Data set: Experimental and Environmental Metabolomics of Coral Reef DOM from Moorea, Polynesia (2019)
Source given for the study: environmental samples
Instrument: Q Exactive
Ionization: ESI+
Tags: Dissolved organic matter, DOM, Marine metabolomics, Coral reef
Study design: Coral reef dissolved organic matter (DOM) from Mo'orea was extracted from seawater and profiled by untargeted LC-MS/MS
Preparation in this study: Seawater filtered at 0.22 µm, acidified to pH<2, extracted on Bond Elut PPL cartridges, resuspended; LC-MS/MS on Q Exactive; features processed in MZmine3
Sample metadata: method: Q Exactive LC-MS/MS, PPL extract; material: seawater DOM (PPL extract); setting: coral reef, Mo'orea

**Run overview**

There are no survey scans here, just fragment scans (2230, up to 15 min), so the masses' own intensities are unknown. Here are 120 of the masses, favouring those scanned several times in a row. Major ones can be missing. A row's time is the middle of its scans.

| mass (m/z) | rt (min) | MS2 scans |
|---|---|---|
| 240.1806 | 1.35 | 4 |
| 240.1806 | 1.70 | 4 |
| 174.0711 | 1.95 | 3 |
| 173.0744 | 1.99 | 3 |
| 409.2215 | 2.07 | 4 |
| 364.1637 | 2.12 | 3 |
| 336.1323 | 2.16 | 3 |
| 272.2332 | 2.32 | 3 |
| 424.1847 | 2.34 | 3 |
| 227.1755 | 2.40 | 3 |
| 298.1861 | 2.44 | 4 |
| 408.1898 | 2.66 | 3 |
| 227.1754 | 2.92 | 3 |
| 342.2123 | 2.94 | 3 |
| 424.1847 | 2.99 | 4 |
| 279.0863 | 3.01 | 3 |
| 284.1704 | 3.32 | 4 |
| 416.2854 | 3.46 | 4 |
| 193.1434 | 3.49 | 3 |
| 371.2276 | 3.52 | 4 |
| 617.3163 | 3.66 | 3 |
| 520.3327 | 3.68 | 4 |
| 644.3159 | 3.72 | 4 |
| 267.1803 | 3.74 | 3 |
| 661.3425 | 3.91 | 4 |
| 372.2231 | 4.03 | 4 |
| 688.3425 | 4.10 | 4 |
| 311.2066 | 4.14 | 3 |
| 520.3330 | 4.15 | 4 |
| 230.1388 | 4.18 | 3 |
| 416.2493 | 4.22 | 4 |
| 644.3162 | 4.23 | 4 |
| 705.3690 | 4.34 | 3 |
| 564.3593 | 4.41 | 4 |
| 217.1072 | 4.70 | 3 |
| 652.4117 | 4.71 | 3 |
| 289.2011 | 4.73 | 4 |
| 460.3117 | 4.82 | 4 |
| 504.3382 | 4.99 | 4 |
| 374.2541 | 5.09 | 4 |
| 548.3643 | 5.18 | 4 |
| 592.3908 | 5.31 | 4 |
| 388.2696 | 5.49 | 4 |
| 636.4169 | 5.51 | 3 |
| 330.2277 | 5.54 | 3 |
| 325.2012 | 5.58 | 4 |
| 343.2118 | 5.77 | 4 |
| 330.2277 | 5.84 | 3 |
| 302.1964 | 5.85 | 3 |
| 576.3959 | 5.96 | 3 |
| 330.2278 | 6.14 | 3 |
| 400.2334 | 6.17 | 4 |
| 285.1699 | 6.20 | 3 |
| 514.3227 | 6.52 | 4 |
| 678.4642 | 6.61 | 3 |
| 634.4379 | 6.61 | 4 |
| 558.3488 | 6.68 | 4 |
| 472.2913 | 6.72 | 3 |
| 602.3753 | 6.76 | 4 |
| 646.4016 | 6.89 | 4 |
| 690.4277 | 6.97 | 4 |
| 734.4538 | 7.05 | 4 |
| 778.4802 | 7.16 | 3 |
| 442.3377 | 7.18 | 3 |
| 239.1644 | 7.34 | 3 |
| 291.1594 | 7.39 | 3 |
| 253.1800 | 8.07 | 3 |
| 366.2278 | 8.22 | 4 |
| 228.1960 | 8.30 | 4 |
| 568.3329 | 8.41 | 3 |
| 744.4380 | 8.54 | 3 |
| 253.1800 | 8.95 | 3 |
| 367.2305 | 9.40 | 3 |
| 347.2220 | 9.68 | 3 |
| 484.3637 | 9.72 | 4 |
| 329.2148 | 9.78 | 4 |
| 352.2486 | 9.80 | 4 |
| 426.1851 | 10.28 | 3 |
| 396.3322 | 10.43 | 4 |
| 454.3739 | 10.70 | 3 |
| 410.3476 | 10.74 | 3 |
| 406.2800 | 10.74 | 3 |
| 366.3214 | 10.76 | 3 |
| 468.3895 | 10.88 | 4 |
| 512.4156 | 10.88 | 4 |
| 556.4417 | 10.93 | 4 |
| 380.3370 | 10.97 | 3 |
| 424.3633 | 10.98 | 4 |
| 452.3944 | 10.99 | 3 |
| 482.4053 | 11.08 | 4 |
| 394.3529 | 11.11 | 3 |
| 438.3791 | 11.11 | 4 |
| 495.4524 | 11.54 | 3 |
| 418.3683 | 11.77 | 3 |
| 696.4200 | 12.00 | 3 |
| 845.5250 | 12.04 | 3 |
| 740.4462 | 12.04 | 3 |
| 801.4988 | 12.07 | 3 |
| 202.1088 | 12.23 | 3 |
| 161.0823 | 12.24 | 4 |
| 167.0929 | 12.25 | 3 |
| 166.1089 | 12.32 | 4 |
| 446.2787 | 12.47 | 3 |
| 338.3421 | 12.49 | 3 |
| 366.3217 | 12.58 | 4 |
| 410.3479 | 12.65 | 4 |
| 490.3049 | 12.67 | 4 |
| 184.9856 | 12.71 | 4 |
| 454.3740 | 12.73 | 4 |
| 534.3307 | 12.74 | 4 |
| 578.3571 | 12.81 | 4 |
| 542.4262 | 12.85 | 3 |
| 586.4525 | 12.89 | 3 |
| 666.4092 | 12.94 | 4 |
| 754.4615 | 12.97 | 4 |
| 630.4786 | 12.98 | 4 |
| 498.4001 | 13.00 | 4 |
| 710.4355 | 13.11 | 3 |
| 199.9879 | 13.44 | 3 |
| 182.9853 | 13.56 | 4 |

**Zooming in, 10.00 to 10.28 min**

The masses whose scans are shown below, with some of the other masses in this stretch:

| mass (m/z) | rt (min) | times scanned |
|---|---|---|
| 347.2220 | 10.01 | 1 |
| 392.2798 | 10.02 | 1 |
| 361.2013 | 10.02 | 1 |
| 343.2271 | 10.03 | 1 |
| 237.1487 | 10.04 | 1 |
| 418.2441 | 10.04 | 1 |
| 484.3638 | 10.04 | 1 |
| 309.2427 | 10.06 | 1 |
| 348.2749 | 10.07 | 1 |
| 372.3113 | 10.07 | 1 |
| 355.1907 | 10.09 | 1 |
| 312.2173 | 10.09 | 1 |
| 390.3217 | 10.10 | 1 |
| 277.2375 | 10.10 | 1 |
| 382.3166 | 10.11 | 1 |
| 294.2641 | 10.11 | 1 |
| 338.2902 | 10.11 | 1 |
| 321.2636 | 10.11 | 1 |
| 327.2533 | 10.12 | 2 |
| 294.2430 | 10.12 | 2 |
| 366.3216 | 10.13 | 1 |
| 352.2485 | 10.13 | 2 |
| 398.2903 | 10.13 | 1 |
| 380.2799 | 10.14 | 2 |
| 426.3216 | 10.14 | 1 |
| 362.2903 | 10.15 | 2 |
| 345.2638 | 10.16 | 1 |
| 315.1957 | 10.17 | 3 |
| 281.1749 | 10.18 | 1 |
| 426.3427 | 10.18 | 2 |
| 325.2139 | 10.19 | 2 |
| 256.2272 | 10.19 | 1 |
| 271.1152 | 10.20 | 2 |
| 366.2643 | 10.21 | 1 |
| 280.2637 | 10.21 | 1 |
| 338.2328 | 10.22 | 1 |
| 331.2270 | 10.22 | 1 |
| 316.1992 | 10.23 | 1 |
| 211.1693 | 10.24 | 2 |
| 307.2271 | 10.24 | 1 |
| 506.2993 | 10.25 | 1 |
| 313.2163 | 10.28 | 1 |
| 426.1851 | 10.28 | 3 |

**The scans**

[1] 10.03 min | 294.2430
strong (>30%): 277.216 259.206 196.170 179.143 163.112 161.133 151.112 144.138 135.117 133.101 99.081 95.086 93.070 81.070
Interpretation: The ion is C18H32NO2+. Confidence 0.99.
Peak assignments: 81.070: C6H9+ | 93.070: C7H9+ | 95.086: C7H11+ | 99.081: C6H11O+ | 135.117: C10H15+ | 144.138: C8H18NO+ | 151.112: C10H15O+ | 161.133: C12H17+ | 163.112: C11H15O+ | 179.143: C12H19O+ | 196.170: C12H22NO+ | 259.206: C18H27O+ | 277.216: C18H29O2+

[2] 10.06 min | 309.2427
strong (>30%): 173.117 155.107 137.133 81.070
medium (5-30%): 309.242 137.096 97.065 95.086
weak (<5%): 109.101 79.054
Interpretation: The ion is C19H33O3+. Confidence 0.99. Class: Prenol lipids.
Peak assignments: 81.070: C6H9+ | 95.086: C7H11+ | 97.065: C6H9O+ | 109.101: C8H13+ | 137.096: C9H13O+ | 137.133: C10H17+ | 155.107: C9H15O2+ | 173.117: C9H17O3+ | 309.242: precursor

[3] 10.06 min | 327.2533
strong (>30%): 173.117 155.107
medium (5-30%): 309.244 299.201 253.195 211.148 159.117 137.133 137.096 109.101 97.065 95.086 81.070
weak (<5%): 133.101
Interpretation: C19H35O4+; most likely C19H34O4 as [M+H]+. No structure assigned. Confidence 0.70.
Peak assignments: 81.070: C6H9+ | 95.086: C7H11+ | 97.065: C6H9O+ | 109.101: C8H13+ | 137.096: C9H13O+ | 137.133: C10H17+ | 155.107: C9H15O2+ | 159.117: C12H15+ | 173.117: C9H17O3+ | 211.148: C16H19+ | 309.244: C19H33O3+

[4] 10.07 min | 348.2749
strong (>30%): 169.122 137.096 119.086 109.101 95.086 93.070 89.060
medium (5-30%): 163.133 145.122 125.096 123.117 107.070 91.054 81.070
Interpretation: The ion is C18H38NO5+. This scan alone may not settle the call. Confidence 0.91.
Peak assignments: 81.070: C6H9+ | 91.054: C7H7+ | 93.070: C7H9+ | 95.086: C7H11+ | 107.070: C4H11O3+ | 109.101: C8H13+ | 119.086: C9H11+ | 123.117: C9H15+ | 125.096: C8H13O+ | 137.096: C9H13O+ | 145.122: C8H17O2+ | 163.133: C8H19O3+ | 169.122: C10H17O2+

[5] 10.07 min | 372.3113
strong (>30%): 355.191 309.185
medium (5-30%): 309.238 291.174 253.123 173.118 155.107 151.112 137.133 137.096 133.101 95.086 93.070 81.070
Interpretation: Tentative composition C21H42NO4+. Much of the strong signal is not assigned to this ion.

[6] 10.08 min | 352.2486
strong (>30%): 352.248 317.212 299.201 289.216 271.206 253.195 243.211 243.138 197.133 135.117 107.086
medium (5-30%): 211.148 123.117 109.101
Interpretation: C20H34NO4+; most likely C20H30O4 as [M+NH4]+. No structure assigned. Confidence 1.00.
Peak assignments: 107.086: C8H11+ | 109.101: C8H13+ | 123.117: C9H15+ | 135.117: C10H15+ | 243.211: C18H27+ | 253.195: C19H25+ | 271.206: C19H27O+ | 289.216: C19H29O2+ | 299.201: C20H27O2+ | 317.212: C20H29O3+ | 352.248: precursor

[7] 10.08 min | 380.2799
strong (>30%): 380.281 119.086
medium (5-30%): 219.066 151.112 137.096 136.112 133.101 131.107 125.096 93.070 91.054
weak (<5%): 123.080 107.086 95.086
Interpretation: The ion is C22H38NO4+. Confidence 0.98.
Peak assignments: 91.054: C7H7+ | 93.070: C7H9+ | 95.086: C7H11+ | 107.086: C8H11+ | 119.086: C9H11+ | 123.080: C8H11O+ | 125.096: C8H13O+ | 131.107: C7H15O2+ | 137.096: C9H13O+ | 151.112: C10H15O+ | 380.281: precursor

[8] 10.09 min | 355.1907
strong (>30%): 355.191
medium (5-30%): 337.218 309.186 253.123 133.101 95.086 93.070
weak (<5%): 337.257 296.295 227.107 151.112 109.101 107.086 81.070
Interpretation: The ion is C22H27O4+. Confidence 1.00.
Peak assignments: 81.070: C6H9+ | 93.070: C7H9+ | 95.086: C7H11+ | 107.086: C8H11+ | 109.101: C8H13+ | 151.112: C10H15O+ | 227.107: C15H15O2+ | 253.123: C17H17O2+ | 309.186: C21H25O2+ | 355.191: precursor

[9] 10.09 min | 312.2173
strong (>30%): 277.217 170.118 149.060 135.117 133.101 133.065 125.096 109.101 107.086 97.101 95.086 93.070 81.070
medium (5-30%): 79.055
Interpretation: Tentative composition C17H30NO4+. Confidence 0.64.
Peak assignments: 79.055: C6H7+ | 81.070: C6H9+ | 93.070: C7H9+ | 95.086: C7H11+ | 97.101: C7H13+ | 107.086: C8H11+ | 109.101: C8H13+ | 125.096: C8H13O+ | 133.065: C9H9O+ | 135.117: C10H15+ | 149.060: C9H9O2+ | 170.118: C9H16NO2+

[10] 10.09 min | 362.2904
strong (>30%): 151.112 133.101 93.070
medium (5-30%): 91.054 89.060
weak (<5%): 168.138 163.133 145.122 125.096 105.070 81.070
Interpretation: Tentative composition C19H40NO5+. Confidence 0.75.
Peak assignments: 91.054: C7H7+ | 93.070: C7H9+ | 105.070: C8H9+ | 151.112: C10H15O+

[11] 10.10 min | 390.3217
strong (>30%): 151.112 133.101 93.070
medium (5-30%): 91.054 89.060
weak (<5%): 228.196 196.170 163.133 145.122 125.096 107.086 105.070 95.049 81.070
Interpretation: C21H44NO5+; most likely C21H40O5 as [M+NH4]+. No structure assigned. This scan alone may not settle the call. Confidence 0.76.
Peak assignments: 91.054: C7H7+ | 93.070: C7H9+ | 105.070: C8H9+ | 145.122: C8H17O2+ | 151.112: C10H15O+

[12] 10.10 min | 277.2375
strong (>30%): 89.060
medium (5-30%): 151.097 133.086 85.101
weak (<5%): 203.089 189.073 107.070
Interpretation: The ion is C15H33O4+. Confidence 1.00. Class: Organooxygen compounds.
Peak assignments: 85.101: C6H13+ | 107.070: C4H11O3+ | 151.097: C6H15O4+

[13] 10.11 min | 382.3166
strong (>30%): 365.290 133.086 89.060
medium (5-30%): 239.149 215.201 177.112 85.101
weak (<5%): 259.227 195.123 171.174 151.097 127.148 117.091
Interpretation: C19H44NO6+; most likely C19H40O6 as [M+NH4]+. No structure assigned. Confidence 1.00. Class: Organooxygen compounds.
Peak assignments: 85.101: C6H13+ | 89.060: C4H9O2+ | 177.112: C8H17O4+ | 239.149: C10H23O6+ | 365.290: C19H41O6+

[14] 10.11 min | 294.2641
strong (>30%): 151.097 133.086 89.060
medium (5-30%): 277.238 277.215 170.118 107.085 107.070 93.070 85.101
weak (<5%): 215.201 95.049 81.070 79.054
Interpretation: C15H36NO4+; most likely C15H32O4 as [M+NH4]+. No structure assigned. Confidence 0.97. Class: Organooxygen compounds.
Peak assignments: 81.070: C6H9+ | 85.101: C6H13+ | 93.070: C7H9+ | 107.070: C4H11O3+ | 107.085: C8H11+ | 151.097: C6H15O4+ | 277.238: C15H33O4+
Candidates for C15H32O4 [M+NH4]+, with the chance of each: 2-[2-(2-nonoxyethoxy)ethoxy]ethanol, CCCCCCCCCOCCOCCOCCO 45% | 2-[2-[2-(7-methyloctoxy)ethoxy]ethoxy]ethanol, CC(C)CCCCCCOCCOCCOCCO 4% | something else 51%

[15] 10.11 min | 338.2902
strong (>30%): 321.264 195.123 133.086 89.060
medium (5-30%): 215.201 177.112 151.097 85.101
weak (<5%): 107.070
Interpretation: C17H40NO5+; most likely C17H36O5 as [M+NH4]+. No structure assigned. Confidence 1.00. Class: Organooxygen compounds.
Peak assignments: 85.101: C6H13+ | 107.070: C4H11O3+ | 151.097: C6H15O4+ | 195.123: C8H19O5+ | 321.264: C17H37O5+
Candidates for C17H36O5 [M+NH4]+, with the chance of each: 2-[2-[2-(2-nonoxyethoxy)ethoxy]ethoxy]ethanol, CCCCCCCCCOCCOCCOCCOCCO 34% | 2-[2-[2-[2-(7-methyloctoxy)ethoxy]ethoxy]ethoxy]ethanol, CC(C)CCCCCCOCCOCCOCCOCCO 6% | something else 60%

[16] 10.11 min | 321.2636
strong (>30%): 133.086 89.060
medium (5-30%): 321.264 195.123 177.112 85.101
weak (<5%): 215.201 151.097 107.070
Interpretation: Comes out with scan 15, and the two masses fit one molecule, C17H36O5, as [M+NH4]+ there and [M+H]+ here. So this ion is probably C17H37O5+.
Peak assignments: 85.101: C6H13+ | 107.070: C4H11O3+ | 151.097: C6H15O4+ | 195.123: C8H19O5+ | 321.264: precursor

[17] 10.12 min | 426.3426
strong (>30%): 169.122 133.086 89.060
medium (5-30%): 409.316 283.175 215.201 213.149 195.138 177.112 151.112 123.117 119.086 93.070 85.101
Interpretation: C21H48NO7+; most likely C21H44O7 as [M+NH4]+. No structure assigned. Confidence 0.95. Class: Organooxygen compounds.
Peak assignments: 85.101: C6H13+ | 89.060: C4H9O2+ | 93.070: C7H9+ | 119.086: C9H11+ | 123.117: C9H15+ | 151.112: C10H15O+ | 169.122: C10H17O2+ | 177.112: C8H17O4+ | 195.138: C12H19O2+ | 213.149: C12H21O3+ | 215.201: C13H27O2+ | 283.175: C12H27O7+ | 409.316: C21H45O7+
Candidates for C21H44O7 [M+NH4]+, with the chance of each: CCCCCCCCCOCCOCCOCCOCCOCCOCCO 49% | something else 51%

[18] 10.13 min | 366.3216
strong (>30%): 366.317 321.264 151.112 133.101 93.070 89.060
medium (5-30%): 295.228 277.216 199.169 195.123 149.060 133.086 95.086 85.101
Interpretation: Neutral losses: C2H7N to 321.264. Small ions: 151.112 C10H15O+, 95.086 C7H11+, 93.070 C7H9+, 89.060 C4H9O2+, 85.101 C6H13+. Commonly read as 89.060 (polyethylene glycol unit), though other structures fit.

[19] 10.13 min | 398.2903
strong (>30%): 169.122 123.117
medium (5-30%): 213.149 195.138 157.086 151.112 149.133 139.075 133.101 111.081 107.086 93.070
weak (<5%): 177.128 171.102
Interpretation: C22H40NO5+; most likely C22H36O5 as [M+NH4]+. No structure assigned. Confidence 0.95.
Peak assignments: 93.070: C7H9+ | 107.086: C8H11+ | 111.081: C7H11O+ | 123.117: C9H15+ | 139.075: C8H11O2+ | 149.133: C11H17+ | 151.112: C10H15O+ | 157.086: C8H13O3+ | 169.122: C10H17O2+ | 195.138: C12H19O2+ | 213.149: C12H21O3+

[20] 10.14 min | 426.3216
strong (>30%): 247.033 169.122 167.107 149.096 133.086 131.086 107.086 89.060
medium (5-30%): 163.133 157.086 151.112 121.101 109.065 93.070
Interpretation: Tentative composition C24H44NO5+. Confidence 0.81.
Peak assignments: 93.070: C7H9+ | 107.086: C8H11+ | 109.065: C7H9O+ | 121.101: C9H13+ | 131.086: C10H11+ | 149.096: C10H13O+ | 151.112: C10H15O+ | 157.086: C8H13O3+ | 163.133: C8H19O3+ | 167.107: C10H15O2+ | 169.122: C10H17O2+

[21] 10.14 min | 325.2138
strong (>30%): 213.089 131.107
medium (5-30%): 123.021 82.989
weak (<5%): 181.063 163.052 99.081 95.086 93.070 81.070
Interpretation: Tentative composition C15H34O5P+. Confidence 0.78.
Peak assignments: 82.989: H4O3P+ | 123.021: C3H8O3P+ | 131.107: C7H15O2+ | 213.089: C7H18O5P+

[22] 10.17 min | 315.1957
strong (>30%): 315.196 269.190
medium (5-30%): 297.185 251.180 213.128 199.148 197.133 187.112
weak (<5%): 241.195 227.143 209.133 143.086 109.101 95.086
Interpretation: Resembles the [M+H-H2O]+ spectrum of 7-hydroxy-1,4a-dimethyl-9-oxo-7-propan-2-yl-2,3,4,4b,5,6,10,10a-octahydrophenanthrene-1-carboxylic acid (CC(C)C1(O)C=C2C(=O)CC3C(C)(C(=O)O)CCCC3(C)C2CC1, m/z 317.2111); the precursor differs by -H2. That gives C20H27O3+. Treat the relationship as a lead only.
Peak assignments: 95.086: C7H11+ | 109.101: C8H13+ | 143.086: C11H11+ | 187.112: C13H15O+ | 197.133: C15H17+ | 199.148: C15H19+ | 209.133: C16H17+ | 213.128: C15H17O+ | 227.143: C16H19O+ | 241.195: C18H25+ | 251.180: C19H23+ | 269.190: C19H25O+ | 297.185: C20H25O2+ | 315.196: precursor

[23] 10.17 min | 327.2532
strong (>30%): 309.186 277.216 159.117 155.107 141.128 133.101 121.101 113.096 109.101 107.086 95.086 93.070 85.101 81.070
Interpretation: C19H35O4+; most likely C19H34O4 as [M+H]+. No structure assigned. Confidence 0.90.
Peak assignments: 81.070: C6H9+ | 85.101: C6H13+ | 93.070: C7H9+ | 95.086: C7H11+ | 107.086: C8H11+ | 109.101: C8H13+ | 113.096: C7H13O+ | 121.101: C9H13+ | 141.128: C9H17O+ | 155.107: C9H15O2+ | 159.117: C12H15+ | 277.216: C18H29O2+

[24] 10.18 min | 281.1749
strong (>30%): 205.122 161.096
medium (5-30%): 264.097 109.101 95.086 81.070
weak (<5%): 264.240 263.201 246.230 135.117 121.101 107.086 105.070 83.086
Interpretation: C16H25O4+; most likely C16H24O4 as [M+H]+. No structure assigned. Confidence 0.98.
Peak assignments: 81.070: C6H9+ | 95.086: C7H11+ | 105.070: C8H9+ | 109.101: C8H13+ | 161.096: C11H13O+ | 205.122: C13H17O2+
Candidates for C16H24O4 [M+H]+, with the chance of each: COCCOCCOC(=O)c1ccc(C(C)(C)C)cc1 (in silico) 18% | something else 82%

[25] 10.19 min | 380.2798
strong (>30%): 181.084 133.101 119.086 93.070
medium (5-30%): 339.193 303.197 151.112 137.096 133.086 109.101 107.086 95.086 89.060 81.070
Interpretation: C22H38NO4+; most likely C22H34O4 as [M+NH4]+. No structure assigned. Confidence 0.91.
Peak assignments: 81.070: C6H9+ | 93.070: C7H9+ | 95.086: C7H11+ | 107.086: C8H11+ | 109.101: C8H13+ | 119.086: C9H11+ | 137.096: C9H13O+ | 151.112: C10H15O+

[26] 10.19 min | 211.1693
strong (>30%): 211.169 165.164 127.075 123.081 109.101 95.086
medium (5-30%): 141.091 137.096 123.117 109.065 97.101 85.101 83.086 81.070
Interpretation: C13H23O2+; most likely C13H22O2 as [M+H]+. No structure assigned. Confidence 0.99.
Peak assignments: 81.070: C6H9+ | 83.086: C6H11+ | 85.101: C6H13+ | 95.086: C7H11+ | 97.101: C7H13+ | 109.065: C7H9O+ | 109.101: C8H13+ | 123.081: C8H11O+ | 123.117: C9H15+ | 127.075: C7H11O2+ | 137.096: C9H13O+ | 141.091: C8H13O2+ | 165.164: C12H21+ | 211.169: precursor

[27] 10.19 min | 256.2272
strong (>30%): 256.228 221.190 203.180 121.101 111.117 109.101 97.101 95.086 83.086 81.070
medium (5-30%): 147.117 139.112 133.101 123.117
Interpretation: The ion is C15H30NO2+. Confidence 0.99.
Peak assignments: 81.070: C6H9+ | 83.086: C6H11+ | 95.086: C7H11+ | 97.101: C7H13+ | 109.101: C8H13+ | 111.117: C8H15+ | 121.101: C9H13+ | 123.117: C9H15+ | 139.112: C9H15O+ | 203.180: C15H23+ | 221.190: C15H25O+ | 256.228: precursor

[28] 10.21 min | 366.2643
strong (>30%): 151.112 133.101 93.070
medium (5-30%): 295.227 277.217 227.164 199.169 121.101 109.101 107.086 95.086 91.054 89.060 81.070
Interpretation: The ion is C21H36NO4+. Confidence 1.00.
Peak assignments: 81.070: C6H9+ | 91.054: C7H7+ | 93.070: C7H9+ | 95.086: C7H11+ | 107.086: C8H11+ | 109.101: C8H13+ | 121.101: C9H13+ | 151.112: C10H15O+ | 199.169: C12H23O2+ | 227.164: C13H23O3+ | 277.217: C18H29O2+ | 295.227: C18H31O3+

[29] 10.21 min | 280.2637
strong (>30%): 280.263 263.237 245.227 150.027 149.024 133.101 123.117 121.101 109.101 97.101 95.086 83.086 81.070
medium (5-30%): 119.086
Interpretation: The ion is C18H34NO+. Confidence 0.99.
Peak assignments: 81.070: C6H9+ | 83.086: C6H11+ | 95.086: C7H11+ | 97.101: C7H13+ | 109.101: C8H13+ | 119.086: C9H11+ | 121.101: C9H13+ | 123.117: C9H15+ | 245.227: C18H29+ | 263.237: C18H31O+ | 280.263: precursor

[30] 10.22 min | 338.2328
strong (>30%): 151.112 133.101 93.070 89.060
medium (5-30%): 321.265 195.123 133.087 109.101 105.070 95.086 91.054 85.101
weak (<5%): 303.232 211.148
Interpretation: C19H32NO4+; most likely C19H28O4 as [M+NH4]+. No structure assigned. Confidence 0.90.
Peak assignments: 85.101: C6H13+ | 91.054: C7H7+ | 93.070: C7H9+ | 95.086: C7H11+ | 105.070: C8H9+ | 109.101: C8H13+ | 151.112: C10H15O+ | 211.148: C16H19+

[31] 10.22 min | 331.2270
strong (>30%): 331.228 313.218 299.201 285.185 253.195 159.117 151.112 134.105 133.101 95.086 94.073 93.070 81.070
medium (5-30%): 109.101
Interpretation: The ion is C21H31O3+. Confidence 1.00.
Peak assignments: 81.070: C6H9+ | 93.070: C7H9+ | 95.086: C7H11+ | 109.101: C8H13+ | 151.112: C10H15O+ | 159.117: C12H15+ | 253.195: C19H25+ | 285.185: C19H25O2+ | 299.201: C20H27O2+ | 331.228: precursor

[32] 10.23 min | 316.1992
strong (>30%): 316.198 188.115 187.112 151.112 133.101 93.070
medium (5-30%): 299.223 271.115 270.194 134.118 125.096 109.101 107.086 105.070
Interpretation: Tentatively CC(C)c1ccc2c(c1)C(=O)CC1C(C)(C(=O)O)CCCC21C or a related isomer (C20H26O3, [M+H]+). What was isolated is the M+1 isotope of that ion. Confidence 0.58.

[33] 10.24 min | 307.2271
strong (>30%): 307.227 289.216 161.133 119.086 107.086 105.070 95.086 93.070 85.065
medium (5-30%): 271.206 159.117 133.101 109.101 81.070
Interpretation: The ion is C19H31O3+. Confidence 1.00.
Peak assignments: 81.070: C6H9+ | 85.065: C5H9O+ | 93.070: C7H9+ | 95.086: C7H11+ | 105.070: C8H9+ | 107.086: C8H11+ | 109.101: C8H13+ | 119.086: C9H11+ | 159.117: C12H15+ | 161.133: C12H17+ | 271.206: C19H27O+ | 289.216: C19H29O2+ | 307.227: precursor

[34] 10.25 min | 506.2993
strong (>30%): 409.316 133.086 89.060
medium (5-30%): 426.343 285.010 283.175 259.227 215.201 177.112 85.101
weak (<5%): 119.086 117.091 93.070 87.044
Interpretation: Small ions: 89.060 C4H9O2+, 85.101 C6H13+. Commonly read as 89.060 (polyethylene glycol unit), though other structures fit.

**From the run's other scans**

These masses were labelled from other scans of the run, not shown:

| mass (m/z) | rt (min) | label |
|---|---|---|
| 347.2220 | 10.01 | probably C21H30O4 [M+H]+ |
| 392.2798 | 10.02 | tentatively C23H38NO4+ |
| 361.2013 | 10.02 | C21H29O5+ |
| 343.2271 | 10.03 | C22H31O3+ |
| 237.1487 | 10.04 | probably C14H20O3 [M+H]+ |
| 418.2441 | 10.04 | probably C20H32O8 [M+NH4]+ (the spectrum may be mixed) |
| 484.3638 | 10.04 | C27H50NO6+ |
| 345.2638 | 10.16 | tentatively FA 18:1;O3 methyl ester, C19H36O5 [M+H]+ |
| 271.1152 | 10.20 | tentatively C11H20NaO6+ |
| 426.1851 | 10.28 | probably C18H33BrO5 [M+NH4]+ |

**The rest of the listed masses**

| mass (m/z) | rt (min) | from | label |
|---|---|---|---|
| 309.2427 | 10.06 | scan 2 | C19H33O3+ |
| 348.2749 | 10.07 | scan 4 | probably C18H38NO5+ |
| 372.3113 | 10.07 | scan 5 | tentatively C21H42NO4+ (the spectrum may be mixed) |
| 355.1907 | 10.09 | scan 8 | C22H27O4+ |
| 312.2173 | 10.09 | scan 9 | tentatively C17H30NO4+ |
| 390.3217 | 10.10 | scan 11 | probably C21H40O5 [M+NH4]+ |
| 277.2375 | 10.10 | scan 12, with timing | probably [M+H]+ of the molecule that gives 294.2641 (C15H32O4), in a PEG-type series, so probably a contaminant |
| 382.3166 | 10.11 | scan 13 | probably C19H40O6 [M+NH4]+, in a PEG-type series, so probably a contaminant |
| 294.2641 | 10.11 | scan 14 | probably C15H32O4 [M+NH4]+, in a PEG-type series, so probably a contaminant |
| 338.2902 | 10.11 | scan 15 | probably C17H36O5 [M+NH4]+, in a PEG-type series, so probably a contaminant |
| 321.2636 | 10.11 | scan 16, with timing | probably [M+H]+ of the molecule that gives 338.2902 (C17H36O5), in a PEG-type series, so probably a contaminant |
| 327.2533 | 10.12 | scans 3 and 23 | probably C19H34O4 [M+H]+ |
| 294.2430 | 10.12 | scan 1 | C18H32NO2+ |
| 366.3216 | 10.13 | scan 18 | unlabelled |
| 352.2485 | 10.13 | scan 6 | probably C20H30O4 [M+NH4]+ |
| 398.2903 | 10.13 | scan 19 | probably C22H36O5 [M+NH4]+ |
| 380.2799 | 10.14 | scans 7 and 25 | probably C22H34O4 [M+NH4]+ |
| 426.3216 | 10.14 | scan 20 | tentatively C24H44NO5+ |
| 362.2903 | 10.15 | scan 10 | tentatively C19H40NO5+ |
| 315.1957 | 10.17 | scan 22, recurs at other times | C20H27O3+ (perhaps background, or a peak's tail) |
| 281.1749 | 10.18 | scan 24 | probably C16H24O4 [M+H]+ |
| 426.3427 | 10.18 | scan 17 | probably C21H44O7 [M+NH4]+, in a PEG-type series, so probably a contaminant |
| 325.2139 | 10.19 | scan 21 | tentatively C15H34O5P+ |
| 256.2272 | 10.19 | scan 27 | C15H30NO2+ |
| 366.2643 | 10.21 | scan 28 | C21H36NO4+ |
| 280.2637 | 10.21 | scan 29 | C18H34NO+ |
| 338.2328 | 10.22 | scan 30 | probably C19H28O4 [M+NH4]+ |
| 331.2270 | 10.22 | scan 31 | C21H31O3+ |
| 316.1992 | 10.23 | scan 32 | perhaps an isotope peak of C20H27O3+ |
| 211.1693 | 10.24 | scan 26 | probably C13H22O2 [M+H]+ |
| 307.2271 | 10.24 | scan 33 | C19H31O3+ |
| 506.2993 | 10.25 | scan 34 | unlabelled |
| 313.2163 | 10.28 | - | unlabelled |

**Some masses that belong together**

- At 10.11 min, 2 masses probably come from one molecule, C15H32O4, in a PEG-type series, so probably a contaminant: 294.2641 [M+NH4]+ and 277.2375 [M+H]+.
- At 10.11 min, 2 masses probably come from one molecule, C17H36O5, in a PEG-type series, so probably a contaminant: 338.2902 [M+NH4]+ and 321.2636 [M+H]+.